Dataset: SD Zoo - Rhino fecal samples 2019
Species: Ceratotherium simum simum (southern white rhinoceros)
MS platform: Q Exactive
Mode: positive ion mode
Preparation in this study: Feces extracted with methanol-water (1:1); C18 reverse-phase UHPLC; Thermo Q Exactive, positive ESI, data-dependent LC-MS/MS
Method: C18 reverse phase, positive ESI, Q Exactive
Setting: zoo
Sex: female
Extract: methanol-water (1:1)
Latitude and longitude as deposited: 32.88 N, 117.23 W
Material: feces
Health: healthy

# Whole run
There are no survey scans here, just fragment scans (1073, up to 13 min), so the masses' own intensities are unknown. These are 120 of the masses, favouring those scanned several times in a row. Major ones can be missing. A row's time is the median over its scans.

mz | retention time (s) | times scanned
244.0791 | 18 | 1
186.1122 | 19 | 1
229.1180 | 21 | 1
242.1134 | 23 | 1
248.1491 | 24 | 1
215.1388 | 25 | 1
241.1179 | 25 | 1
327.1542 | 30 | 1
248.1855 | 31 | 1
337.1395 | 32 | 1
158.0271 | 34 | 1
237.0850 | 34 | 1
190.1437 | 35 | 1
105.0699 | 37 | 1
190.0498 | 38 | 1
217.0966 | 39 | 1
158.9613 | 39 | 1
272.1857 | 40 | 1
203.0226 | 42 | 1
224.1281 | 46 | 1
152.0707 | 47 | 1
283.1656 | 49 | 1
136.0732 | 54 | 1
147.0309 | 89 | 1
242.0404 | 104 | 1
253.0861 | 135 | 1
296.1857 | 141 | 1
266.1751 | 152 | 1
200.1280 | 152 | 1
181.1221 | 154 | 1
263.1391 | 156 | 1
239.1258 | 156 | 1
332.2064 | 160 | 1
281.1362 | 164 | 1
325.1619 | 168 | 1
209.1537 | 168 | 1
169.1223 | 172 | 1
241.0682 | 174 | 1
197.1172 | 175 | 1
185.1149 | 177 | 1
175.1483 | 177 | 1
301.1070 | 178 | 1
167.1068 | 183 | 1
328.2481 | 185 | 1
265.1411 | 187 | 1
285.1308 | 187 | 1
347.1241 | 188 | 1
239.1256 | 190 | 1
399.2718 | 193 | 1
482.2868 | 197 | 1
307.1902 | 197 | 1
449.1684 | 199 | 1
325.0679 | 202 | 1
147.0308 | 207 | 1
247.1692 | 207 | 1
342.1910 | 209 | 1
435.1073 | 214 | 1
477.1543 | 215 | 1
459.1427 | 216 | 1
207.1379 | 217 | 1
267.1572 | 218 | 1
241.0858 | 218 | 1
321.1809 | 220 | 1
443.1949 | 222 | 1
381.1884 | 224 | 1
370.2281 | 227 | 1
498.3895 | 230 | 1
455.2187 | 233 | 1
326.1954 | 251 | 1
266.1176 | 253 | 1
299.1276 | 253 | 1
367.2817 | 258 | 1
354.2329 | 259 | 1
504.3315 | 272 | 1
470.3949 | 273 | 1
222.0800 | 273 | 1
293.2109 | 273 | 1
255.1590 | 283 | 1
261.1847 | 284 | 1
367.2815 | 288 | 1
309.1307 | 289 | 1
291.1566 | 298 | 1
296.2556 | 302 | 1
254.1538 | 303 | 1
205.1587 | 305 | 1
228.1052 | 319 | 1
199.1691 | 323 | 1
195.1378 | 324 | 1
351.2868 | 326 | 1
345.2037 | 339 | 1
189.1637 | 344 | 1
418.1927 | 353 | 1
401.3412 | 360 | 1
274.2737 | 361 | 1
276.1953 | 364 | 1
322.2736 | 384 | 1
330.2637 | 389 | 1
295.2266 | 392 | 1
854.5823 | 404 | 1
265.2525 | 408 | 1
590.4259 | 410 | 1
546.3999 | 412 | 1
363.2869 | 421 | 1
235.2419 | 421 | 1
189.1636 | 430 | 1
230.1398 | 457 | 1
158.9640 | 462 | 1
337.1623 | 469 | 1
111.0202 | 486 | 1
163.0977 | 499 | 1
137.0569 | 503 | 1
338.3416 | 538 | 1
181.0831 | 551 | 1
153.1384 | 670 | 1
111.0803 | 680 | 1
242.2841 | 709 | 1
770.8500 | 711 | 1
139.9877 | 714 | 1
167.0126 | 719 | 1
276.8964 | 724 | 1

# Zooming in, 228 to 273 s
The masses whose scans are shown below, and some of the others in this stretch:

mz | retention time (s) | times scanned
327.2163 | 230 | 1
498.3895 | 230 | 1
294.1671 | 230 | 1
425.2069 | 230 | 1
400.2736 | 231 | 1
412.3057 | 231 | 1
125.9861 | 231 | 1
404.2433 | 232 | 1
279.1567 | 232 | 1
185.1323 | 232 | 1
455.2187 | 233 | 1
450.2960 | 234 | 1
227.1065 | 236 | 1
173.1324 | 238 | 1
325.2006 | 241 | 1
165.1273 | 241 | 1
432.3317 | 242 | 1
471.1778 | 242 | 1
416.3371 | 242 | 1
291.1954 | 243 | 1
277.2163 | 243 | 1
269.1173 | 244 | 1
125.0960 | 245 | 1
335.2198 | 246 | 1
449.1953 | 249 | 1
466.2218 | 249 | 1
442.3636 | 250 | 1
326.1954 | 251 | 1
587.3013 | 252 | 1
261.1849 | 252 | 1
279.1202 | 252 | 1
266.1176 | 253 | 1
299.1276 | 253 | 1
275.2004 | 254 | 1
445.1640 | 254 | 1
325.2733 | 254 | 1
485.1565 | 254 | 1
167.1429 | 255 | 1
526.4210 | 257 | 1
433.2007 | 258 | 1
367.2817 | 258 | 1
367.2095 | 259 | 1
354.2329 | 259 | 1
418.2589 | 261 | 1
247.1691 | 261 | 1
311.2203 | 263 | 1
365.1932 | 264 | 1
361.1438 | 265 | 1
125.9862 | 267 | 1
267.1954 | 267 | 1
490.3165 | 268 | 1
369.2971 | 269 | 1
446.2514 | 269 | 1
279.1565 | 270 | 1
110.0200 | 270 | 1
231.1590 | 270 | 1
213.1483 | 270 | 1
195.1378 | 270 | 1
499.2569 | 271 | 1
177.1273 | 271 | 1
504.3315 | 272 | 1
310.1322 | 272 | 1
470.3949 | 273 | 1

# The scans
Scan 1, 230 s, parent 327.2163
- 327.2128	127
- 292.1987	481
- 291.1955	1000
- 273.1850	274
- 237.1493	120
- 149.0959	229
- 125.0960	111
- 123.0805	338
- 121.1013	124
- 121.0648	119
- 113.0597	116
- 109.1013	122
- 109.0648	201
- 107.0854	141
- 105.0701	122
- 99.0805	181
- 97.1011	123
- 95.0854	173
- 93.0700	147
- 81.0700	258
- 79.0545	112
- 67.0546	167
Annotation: Ion C18H31O5+, likely [M+H]+ of C18H30O5; structure open.
Assigned peaks:
  327.2128 precursor
  291.1955 C18H27O3+ loss of 2 H2O
  273.1850 C18H25O2+ loss of 3 H2O
  237.1493 C14H21O3+ loss of C4H10O2
  149.0959 C10H13O+
  125.0960 C8H13O+
  123.0805 C8H11O+
  121.1013 C9H13+
  121.0648 C8H9O+
  113.0597 C6H9O2+
  109.1013 C8H13+
  109.0648 C7H9O+
  107.0854 C8H11+
  105.0701 C8H9+
  99.0805 C6H11O+
  97.1011 C7H13+
  95.0854 C7H11+
  93.0700 C7H9+
  81.0700 C6H9+
  79.0545 C6H7+
  67.0546 C5H7+

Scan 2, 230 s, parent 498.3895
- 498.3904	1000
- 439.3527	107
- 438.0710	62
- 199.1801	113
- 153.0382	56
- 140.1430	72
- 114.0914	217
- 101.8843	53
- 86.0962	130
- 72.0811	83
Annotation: Best ion formula, uncertain: C27H52N3O5+. A better scan would help confirm this.
Assigned peaks:
  498.3904 precursor
  439.3527 C25H47N2O4+ loss of C2H5NO
  199.1801 C11H23N2O+
  140.1430 C9H18N+
  114.0914 C6H12NO+
  86.0962 C5H12N+
  72.0811 C4H10N+

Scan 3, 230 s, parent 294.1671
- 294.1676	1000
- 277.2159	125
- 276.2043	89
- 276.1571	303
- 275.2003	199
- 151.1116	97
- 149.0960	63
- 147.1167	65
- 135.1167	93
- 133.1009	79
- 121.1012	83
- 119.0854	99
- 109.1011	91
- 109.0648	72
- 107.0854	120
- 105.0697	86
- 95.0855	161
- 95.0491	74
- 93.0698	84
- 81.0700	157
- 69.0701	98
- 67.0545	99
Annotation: Precursor loses H2O to 276.1571. Small ions: 151.1116 C10H15O+, 135.1167 C10H15+, 121.1012 C9H13+, 109.1011 C8H13+, 109.0648 C7H9O+, 107.0854 C8H11+, 95.0855 C7H11+, 95.0491 C6H7O+, 93.0698 C7H9+, 81.0700 C6H9+, 69.0701 C5H9+, 67.0545 C5H7+.

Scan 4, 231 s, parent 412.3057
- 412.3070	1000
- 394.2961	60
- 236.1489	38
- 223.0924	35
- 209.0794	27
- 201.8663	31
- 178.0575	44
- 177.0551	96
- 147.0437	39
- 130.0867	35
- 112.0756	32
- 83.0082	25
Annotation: Best ion formula, uncertain: C23H42NO5+.
Assigned peaks:
  412.3070 precursor
  394.2961 C23H40NO4+ loss of H2O
  236.1489 C10H22NO5+
  177.0551 C10H9O3+
  147.0437 C9H7O2+
  130.0867 C6H12NO2+
  112.0756 C6H10NO+
Candidates for C23H41NO5 [M+H]+, with the chance of each:
  CN1C(CO)C(O)C(O)C(O)C1CCCCCOCC12CC3CC(CC(C3)C1)C2 (12%)
  something else (88%)

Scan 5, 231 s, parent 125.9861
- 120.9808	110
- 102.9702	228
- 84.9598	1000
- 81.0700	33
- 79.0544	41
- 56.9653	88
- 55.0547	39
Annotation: Likely calcium adduct ion: CaC3H4NO2+.

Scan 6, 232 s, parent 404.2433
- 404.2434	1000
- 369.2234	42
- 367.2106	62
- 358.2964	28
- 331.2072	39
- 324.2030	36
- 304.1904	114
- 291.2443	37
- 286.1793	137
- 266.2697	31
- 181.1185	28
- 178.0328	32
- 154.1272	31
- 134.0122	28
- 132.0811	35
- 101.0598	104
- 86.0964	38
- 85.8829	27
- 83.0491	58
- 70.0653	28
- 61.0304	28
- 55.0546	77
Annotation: Candidate ion formulas, none certain: C23H34NO5+ 0.51. Assuming C23H34NO5+: peaks explained: 304.1904 C18H26NO3+, 286.1793 C18H24NO2+, 132.0811 C9H10N+, 101.0598 C5H9O2+, 86.0964 C5H12N+, 83.0491 C5H7O+, 70.0653 C4H8N+, 55.0546 C4H7+.

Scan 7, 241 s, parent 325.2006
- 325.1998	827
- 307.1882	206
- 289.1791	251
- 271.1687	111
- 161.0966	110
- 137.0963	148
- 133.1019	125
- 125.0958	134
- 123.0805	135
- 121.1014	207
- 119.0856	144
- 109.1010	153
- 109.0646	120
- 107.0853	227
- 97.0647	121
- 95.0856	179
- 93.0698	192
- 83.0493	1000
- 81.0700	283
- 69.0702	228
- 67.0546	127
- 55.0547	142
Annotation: The ion is C18H29O5+.
Assigned peaks:
  325.1998 precursor
  289.1791 C18H25O3+ loss of 2 H2O
  271.1687 C18H23O2+ loss of 3 H2O
  161.0966 C11H13O+
  137.0963 C9H13O+
  133.1019 C10H13+
  125.0958 C8H13O+
  123.0805 C8H11O+
  121.1014 C9H13+
  119.0856 C9H11+
  109.1010 C8H13+
  109.0646 C7H9O+
  107.0853 C8H11+
  97.0647 C6H9O+
  95.0856 C7H11+
  93.0698 C7H9+
  83.0493 C5H7O+
  81.0700 C6H9+
  69.0702 C5H9+
  67.0546 C5H7+
  55.0547 C4H7+

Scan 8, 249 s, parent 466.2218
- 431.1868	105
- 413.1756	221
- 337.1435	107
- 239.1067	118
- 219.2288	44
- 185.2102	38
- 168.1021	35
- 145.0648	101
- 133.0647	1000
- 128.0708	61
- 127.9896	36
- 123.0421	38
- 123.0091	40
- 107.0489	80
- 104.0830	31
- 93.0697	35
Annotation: Ion C27H32NO6+, likely [M+NH4]+ of C27H28O6; structure open.
Assigned peaks:
  431.1868 C27H27O5+ loss of H2O + NH3
  413.1756 C27H25O4+ loss of 2 H2O + NH3
  337.1435 C21H21O4+
  239.1067 C16H15O2+
  145.0648 C10H9O+
  133.0647 C9H9O+
  107.0489 C7H7O+

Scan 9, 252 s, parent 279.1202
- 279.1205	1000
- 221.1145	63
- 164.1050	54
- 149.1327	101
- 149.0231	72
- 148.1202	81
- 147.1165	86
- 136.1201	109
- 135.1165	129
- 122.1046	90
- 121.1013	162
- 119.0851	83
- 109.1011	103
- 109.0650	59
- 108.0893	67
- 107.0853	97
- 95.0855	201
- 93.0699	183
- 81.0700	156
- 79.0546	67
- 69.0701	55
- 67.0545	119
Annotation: The ion is C13H20NaO5+. This ion alone may not settle the call.
Assigned peaks:
  279.1205 precursor
  221.1145 C11H18NaO3+ loss of C2H2O2
  149.1327 C11H17+
  149.0231 C8H5O3+
  147.1165 C11H15+
  135.1165 C10H15+
  121.1013 C9H13+
  119.0851 C9H11+
  109.1011 C8H13+
  109.0650 C7H9O+
  107.0853 C8H11+
  95.0855 C7H11+
  93.0699 C7H9+
  81.0700 C6H9+
  79.0546 C6H7+
  69.0701 C5H9+
  67.0545 C5H7+

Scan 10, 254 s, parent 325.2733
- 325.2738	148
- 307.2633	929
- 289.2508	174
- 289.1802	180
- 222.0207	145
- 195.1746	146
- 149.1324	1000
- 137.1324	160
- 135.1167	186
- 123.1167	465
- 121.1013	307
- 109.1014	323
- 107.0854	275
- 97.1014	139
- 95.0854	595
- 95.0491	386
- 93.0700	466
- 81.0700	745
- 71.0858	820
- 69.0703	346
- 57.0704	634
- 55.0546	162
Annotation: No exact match. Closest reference: 8-hydroxy-8-(3-octyloxiran-2-yl)octanoic acid, CCCCCCCCC1OC1C(O)CCCCCCC(=O)O ([M+H-H2O]+ 297.2424), shifted by +28.0313 (+C2H4). Ion formula C20H37O3+. Suggests C2H4 more (chain two carbons longer, or two methyls). The link is tentative.
Assigned peaks:
  325.2738 precursor
  307.2633 C20H35O2+ loss of H2O
  149.1324 C11H17+
  137.1324 C10H17+
  135.1167 C10H15+
  123.1167 C9H15+
  121.1013 C9H13+
  109.1014 C8H13+
  107.0854 C8H11+
  97.1014 C7H13+
  95.0854 C7H11+
  93.0700 C7H9+
  81.0700 C6H9+
  71.0858 C5H11+
  69.0703 C5H9+
  57.0704 C4H9+
  55.0546 C4H7+

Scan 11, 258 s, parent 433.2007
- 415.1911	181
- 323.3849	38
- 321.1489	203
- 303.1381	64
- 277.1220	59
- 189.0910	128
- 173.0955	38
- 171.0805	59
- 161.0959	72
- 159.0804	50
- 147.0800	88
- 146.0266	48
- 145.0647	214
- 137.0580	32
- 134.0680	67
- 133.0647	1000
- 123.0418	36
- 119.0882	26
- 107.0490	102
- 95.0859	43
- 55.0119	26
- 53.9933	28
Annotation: The ion is C27H29O5+.
Assigned peaks:
  415.1911 C27H27O4+ loss of H2O
  321.1489 C21H21O3+
  303.1381 C21H19O2+
  277.1220 C19H17O2+
  189.0910 C12H13O2+
  171.0805 C12H11O+
  161.0959 C11H13O+
  159.0804 C11H11O+
  147.0800 C10H11O+
  145.0647 C10H9O+
  133.0647 C9H9O+
  107.0490 C7H7O+
  95.0859 C7H11+

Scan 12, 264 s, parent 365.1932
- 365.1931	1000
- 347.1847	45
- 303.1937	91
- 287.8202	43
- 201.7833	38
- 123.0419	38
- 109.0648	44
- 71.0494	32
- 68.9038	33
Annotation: The ion is C18H30NaO6+.
Assigned peaks:
  365.1931 precursor
  303.1937 C17H28NaO3+ loss of CH2O3
  123.0419 C5H8NaO2+
  109.0648 C7H9O+
  71.0494 C4H7O+
Candidates for C18H30O6 [M+Na]+, with the chance of each:
  2,3-Dinor-TXB2 (LMFA03030003), CCCCCC(O)C=CC1OC(O)CC(O)C1CC=CCC(=O)O (12%)
  2,3-Dinor-6-keto-prostaglandin F1 a, CCCCCC(O)C=CC1C(O)CC(O)C1CC(=O)CCC(=O)O (3%)
  something else (85%)

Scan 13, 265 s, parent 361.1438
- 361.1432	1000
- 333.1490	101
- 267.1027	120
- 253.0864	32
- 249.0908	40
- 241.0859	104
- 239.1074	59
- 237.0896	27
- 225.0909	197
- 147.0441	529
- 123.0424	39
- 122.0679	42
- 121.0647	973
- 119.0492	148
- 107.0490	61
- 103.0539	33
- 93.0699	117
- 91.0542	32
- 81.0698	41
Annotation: Candidate ion formulas, none certain: C23H21O4+ 0.81. Assuming C23H21O4+: assigned product ions: 333.1490 C22H21O3+, 249.0908 C17H13O2+, 241.0859 C15H13O3+, 239.1074 C16H15O2+, 225.0909 C15H13O2+, 147.0441 C9H7O2+, 121.0647 C8H9O+, 119.0492 C8H7O+, 107.0490 C7H7O+, 93.0699 C7H9+, 81.0698 C6H9+. Precursor loses CO to 333.1490.

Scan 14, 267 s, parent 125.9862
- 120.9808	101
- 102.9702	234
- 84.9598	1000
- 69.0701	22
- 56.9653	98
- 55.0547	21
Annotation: Likely calcium adduct ion: CaC3H4NO2+.

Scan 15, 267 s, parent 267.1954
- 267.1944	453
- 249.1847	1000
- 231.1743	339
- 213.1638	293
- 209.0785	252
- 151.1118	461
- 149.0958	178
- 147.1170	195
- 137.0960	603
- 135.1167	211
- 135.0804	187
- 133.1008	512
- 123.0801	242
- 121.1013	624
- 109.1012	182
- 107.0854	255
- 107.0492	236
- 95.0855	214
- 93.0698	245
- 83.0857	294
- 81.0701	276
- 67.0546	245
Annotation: The ion is C16H27O3+.
Assigned peaks:
  267.1944 precursor
  249.1847 C16H25O2+ loss of H2O
  231.1743 C16H23O+ loss of 2 H2O
  213.1638 C16H21+ loss of 3 H2O
  151.1118 C10H15O+
  149.0958 C10H13O+
  147.1170 C11H15+
  137.0960 C9H13O+
  135.1167 C10H15+
  135.0804 C9H11O+
  133.1008 C10H13+
  123.0801 C8H11O+
  121.1013 C9H13+
  109.1012 C8H13+
  107.0854 C8H11+
  107.0492 C7H7O+
  95.0855 C7H11+
  93.0698 C7H9+
  83.0857 C6H11+
  81.0701 C6H9+
  67.0546 C5H7+

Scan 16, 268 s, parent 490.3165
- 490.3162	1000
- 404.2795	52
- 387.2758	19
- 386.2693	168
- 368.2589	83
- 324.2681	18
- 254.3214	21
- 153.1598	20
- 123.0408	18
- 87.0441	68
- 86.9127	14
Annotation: Best ion formula, uncertain: C28H44NO6+. A better scan would help confirm this.
Assigned peaks:
  490.3162 precursor
  404.2795 C24H38NO4+ loss of C4H6O2
  387.2758 C24H37NO3+•
  386.2693 C24H36NO3+
  368.2589 C24H34NO2+
  324.2681 C23H34N+
  87.0441 C4H7O2+

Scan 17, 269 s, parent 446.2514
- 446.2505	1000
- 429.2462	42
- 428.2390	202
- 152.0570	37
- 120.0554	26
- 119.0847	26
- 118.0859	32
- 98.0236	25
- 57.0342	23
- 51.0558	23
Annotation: Ion C23H37NNaO6+, likely [M+Na]+ of C23H37NO6; structure open.

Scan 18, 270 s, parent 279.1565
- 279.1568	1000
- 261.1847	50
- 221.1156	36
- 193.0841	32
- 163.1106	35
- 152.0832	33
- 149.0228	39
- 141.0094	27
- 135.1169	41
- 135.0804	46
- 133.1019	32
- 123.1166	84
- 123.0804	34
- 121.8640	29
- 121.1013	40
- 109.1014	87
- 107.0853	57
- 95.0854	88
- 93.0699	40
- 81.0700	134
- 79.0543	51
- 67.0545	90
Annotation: Best ion formula, uncertain: C14H24NaO4+.
Assigned peaks:
  279.1568 precursor
  221.1156 C11H18NaO3+ loss of C3H6O
  193.0841 C9H14NaO3+ loss of C5H10O
  152.0832 C9H12O2+•
  135.1169 C10H15+
  135.0804 C9H11O+
  133.1019 C10H13+
  123.1166 C9H15+
  123.0804 C8H11O+
  121.1013 C9H13+
  109.1014 C8H13+
  107.0853 C8H11+
  95.0854 C7H11+
  93.0699 C7H9+
  81.0700 C6H9+
  79.0543 C6H7+
  67.0545 C5H7+

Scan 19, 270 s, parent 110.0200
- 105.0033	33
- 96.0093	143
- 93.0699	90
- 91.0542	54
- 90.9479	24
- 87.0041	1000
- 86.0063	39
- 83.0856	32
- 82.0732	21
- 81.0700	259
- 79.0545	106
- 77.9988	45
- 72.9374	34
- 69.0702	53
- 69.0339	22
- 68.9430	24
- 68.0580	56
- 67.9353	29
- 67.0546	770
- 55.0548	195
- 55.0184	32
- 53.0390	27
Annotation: No confident match or formula.

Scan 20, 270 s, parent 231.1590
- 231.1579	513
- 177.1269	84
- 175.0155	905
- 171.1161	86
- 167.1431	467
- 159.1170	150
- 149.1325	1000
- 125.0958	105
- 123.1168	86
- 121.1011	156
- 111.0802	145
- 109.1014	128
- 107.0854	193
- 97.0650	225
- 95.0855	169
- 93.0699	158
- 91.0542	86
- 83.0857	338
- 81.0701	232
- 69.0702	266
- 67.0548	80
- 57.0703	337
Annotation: Ion C12H23O4+, likely [M+H]+ of C12H22O4; structure open.
Assigned peaks:
  231.1579 precursor
  177.1269 C12H17O+ loss of 3 H2O
  167.1431 C11H19O+ loss of CH2O2 + H2O
  159.1170 C12H15+
  149.1325 C11H17+
  125.0958 C8H13O+
  123.1168 C9H15+
  121.1011 C9H13+
  111.0802 C7H11O+
  109.1014 C8H13+
  107.0854 C8H11+
  97.0650 C6H9O+
  95.0855 C7H11+
  93.0699 C7H9+
  91.0542 C7H7+
  83.0857 C6H11+
  81.0701 C6H9+
  69.0702 C5H9+
  67.0548 C5H7+
  57.0703 C4H9+

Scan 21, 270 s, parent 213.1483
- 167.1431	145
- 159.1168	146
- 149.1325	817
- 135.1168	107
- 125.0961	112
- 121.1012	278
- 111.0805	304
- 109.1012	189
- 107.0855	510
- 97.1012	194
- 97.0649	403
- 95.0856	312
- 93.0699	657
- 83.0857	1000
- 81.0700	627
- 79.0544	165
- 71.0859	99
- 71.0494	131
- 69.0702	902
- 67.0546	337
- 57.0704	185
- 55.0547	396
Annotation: Appears at about the same time as scan 20, and together they fit one molecule, C12H22O4, as [M+H]+ there and [M+H-H2O]+ here. [M+H-H2O]+, C12H22O4, O=C(O)CCCCCCCCCCC(=O)O, Dodecanedioic acid [level 2] The spectrum does not place double bonds or branches.
Assigned peaks:
  167.1431 C11H19O+ loss of CH2O2
  159.1168 C12H15+ loss of 3 H2O
  149.1325 C11H17+ loss of CH2O2 + H2O
  135.1168 C10H15+ loss of C2H6O3
  125.0961 C8H13O+ loss of C4H8O2
  121.1012 C9H13+ loss of C3H8O3
  111.0805 C7H11O+
  109.1012 C8H13+
  107.0855 C8H11+
  97.1012 C7H13+
  97.0649 C6H9O+
  95.0856 C7H11+
  93.0699 C7H9+
  83.0857 C6H11+
  81.0700 C6H9+
  79.0544 C6H7+
  71.0859 C5H11+
  71.0494 C4H7O+
  69.0702 C5H9+
  67.0546 C5H7+
  57.0704 C4H9+
  55.0547 C4H7+

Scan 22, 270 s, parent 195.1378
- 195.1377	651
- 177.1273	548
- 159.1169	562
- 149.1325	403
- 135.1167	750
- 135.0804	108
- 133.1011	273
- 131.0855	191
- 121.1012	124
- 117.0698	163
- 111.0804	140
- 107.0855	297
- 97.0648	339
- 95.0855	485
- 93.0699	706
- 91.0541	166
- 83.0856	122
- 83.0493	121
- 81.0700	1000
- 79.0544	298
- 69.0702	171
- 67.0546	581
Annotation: Comes out with scan 21, and the two masses fit one molecule, C12H22O4, as [M+H-H2O]+ there and [M+H-2H2O]+ here. The ion is then C12H19O2+.
Assigned peaks:
  195.1377 precursor
  177.1273 C12H17O+ loss of H2O
  159.1169 C12H15+ loss of 2 H2O
  149.1325 C11H17+ loss of CH2O2
  135.1167 C10H15+ loss of C2H4O2
  135.0804 C9H11O+ loss of C3H8O
  133.1011 C10H13+ loss of C2H6O2
  131.0855 C10H11+
  121.1012 C9H13+ loss of C3H6O2
  117.0698 C9H9+
  111.0804 C7H11O+ loss of C5H8O
  107.0855 C8H11+ loss of C4H8O2
  97.0648 C6H9O+ loss of C6H10O
  95.0855 C7H11+
  93.0699 C7H9+
  91.0541 C7H7+
  83.0856 C6H11+
  83.0493 C5H7O+
  81.0700 C6H9+
  79.0544 C6H7+
  69.0702 C5H9+
  67.0546 C5H7+

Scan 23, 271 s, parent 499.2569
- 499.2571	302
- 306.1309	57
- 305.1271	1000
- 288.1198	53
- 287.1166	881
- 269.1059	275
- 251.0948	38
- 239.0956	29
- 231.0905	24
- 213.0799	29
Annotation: Best ion formula, uncertain: C29H36N2NaO4+. This ion alone may not settle the call.
Assigned peaks:
  499.2571 precursor
  305.1271 C17H18N2NaO2+
  269.1059 C17H14N2Na+

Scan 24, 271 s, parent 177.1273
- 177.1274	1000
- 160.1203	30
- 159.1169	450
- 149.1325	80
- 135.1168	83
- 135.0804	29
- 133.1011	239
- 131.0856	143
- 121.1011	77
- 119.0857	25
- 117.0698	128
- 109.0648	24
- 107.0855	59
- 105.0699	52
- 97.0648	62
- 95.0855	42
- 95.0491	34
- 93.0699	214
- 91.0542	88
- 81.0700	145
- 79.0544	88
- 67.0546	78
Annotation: The ion is C12H17O+.
Assigned peaks:
  177.1274 precursor
  159.1169 C12H15+ loss of H2O
  149.1325 C11H17+ loss of CO
  135.1168 C10H15+ loss of C2H2O
  135.0804 C9H11O+ loss of C3H6
  133.1011 C10H13+ loss of C2H4O
  131.0856 C10H11+ loss of C2H6O
  121.1011 C9H13+ loss of C3H4O
  119.0857 C9H11+ loss of C3H6O
  117.0698 C9H9+ loss of C3H8O
  109.0648 C7H9O+ loss of C5H8
  107.0855 C8H11+ loss of C4H6O
  105.0699 C8H9+ loss of C4H8O
  97.0648 C6H9O+ loss of C6H8
  95.0855 C7H11+ loss of C5H6O
  95.0491 C6H7O+ loss of C6H10
  93.0699 C7H9+ loss of C5H8O
  91.0542 C7H7+ loss of C5H10O
  81.0700 C6H9+ loss of C6H8O
  79.0544 C6H7+ loss of C6H10O
  67.0546 C5H7+

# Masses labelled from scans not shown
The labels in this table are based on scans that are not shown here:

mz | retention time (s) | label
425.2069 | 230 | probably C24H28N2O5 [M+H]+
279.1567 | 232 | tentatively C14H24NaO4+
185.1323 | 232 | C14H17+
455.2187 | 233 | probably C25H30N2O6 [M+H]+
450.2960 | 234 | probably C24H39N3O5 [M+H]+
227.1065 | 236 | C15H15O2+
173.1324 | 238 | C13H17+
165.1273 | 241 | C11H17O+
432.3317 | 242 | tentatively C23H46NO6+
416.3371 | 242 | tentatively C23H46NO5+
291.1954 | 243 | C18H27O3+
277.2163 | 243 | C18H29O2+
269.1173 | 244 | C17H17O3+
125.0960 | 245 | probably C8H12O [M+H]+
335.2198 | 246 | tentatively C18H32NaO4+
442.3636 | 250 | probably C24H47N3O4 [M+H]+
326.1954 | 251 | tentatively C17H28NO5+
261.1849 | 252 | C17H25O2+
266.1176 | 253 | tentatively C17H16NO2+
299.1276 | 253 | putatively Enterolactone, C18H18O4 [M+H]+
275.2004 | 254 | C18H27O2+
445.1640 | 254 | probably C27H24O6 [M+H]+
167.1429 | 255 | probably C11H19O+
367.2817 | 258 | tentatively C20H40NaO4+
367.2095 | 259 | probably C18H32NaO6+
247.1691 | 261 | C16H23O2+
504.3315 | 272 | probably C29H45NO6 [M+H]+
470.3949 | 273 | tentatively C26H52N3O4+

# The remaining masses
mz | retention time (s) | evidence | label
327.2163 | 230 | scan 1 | probably C18H30O5 [M+H]+
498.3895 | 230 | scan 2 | tentatively C27H52N3O5+
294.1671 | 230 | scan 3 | unassigned
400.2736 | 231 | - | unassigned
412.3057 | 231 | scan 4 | tentatively C23H42NO5+
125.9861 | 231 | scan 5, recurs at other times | probably a calcium adduct ion (perhaps background, or a peak's tail)
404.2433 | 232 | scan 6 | unassigned
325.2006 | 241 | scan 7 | C18H29O5+
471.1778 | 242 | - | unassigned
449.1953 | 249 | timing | probably [M+H]+ of the molecule that gives 466.2218 (C27H28O6)
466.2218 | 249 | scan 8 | probably C27H28O6 [M+NH4]+
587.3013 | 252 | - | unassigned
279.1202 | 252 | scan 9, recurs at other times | probably C13H20NaO5+ (perhaps background, or a peak's tail)
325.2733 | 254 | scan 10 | C20H37O3+
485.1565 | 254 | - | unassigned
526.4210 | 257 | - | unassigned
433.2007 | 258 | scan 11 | C27H29O5+
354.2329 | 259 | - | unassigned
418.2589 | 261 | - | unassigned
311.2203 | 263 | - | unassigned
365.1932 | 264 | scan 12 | C18H30NaO6+
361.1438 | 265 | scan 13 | unassigned
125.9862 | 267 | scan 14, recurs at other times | probably a calcium adduct ion (perhaps background, or a peak's tail)
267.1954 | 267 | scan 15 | C16H27O3+
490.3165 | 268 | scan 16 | tentatively C28H44NO6+
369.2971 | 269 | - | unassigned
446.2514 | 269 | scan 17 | probably C23H37NO6 [M+Na]+
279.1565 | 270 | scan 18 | tentatively C14H24NaO4+
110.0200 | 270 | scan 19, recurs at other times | unassigned (perhaps background, or a peak's tail)
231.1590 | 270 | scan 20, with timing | probably [M+H]+ of the molecule that gives 213.1483 (putatively Dodecanedioic acid or an isomer)
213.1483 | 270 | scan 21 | putatively Dodecanedioic acid or an isomer, C12H22O4 [M+H-H2O]+
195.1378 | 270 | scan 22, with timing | probably [M+H-2H2O]+ of the molecule that gives 213.1483 (putatively Dodecanedioic acid or an isomer)
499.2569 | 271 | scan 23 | tentatively C29H36N2NaO4+
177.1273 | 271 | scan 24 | C12H17O+
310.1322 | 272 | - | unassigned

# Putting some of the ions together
- At 249 s, 2 masses probably come from one molecule, C27H28O6: 466.2218 [M+NH4]+ and 449.1953 [M+H]+.
- At 270 s, 3 masses probably come from one molecule, putatively Dodecanedioic acid or an isomer (C12H22O4): 213.1483 [M+H-H2O]+, 231.1590 [M+H]+ and 195.1378 [M+H-2H2O]+.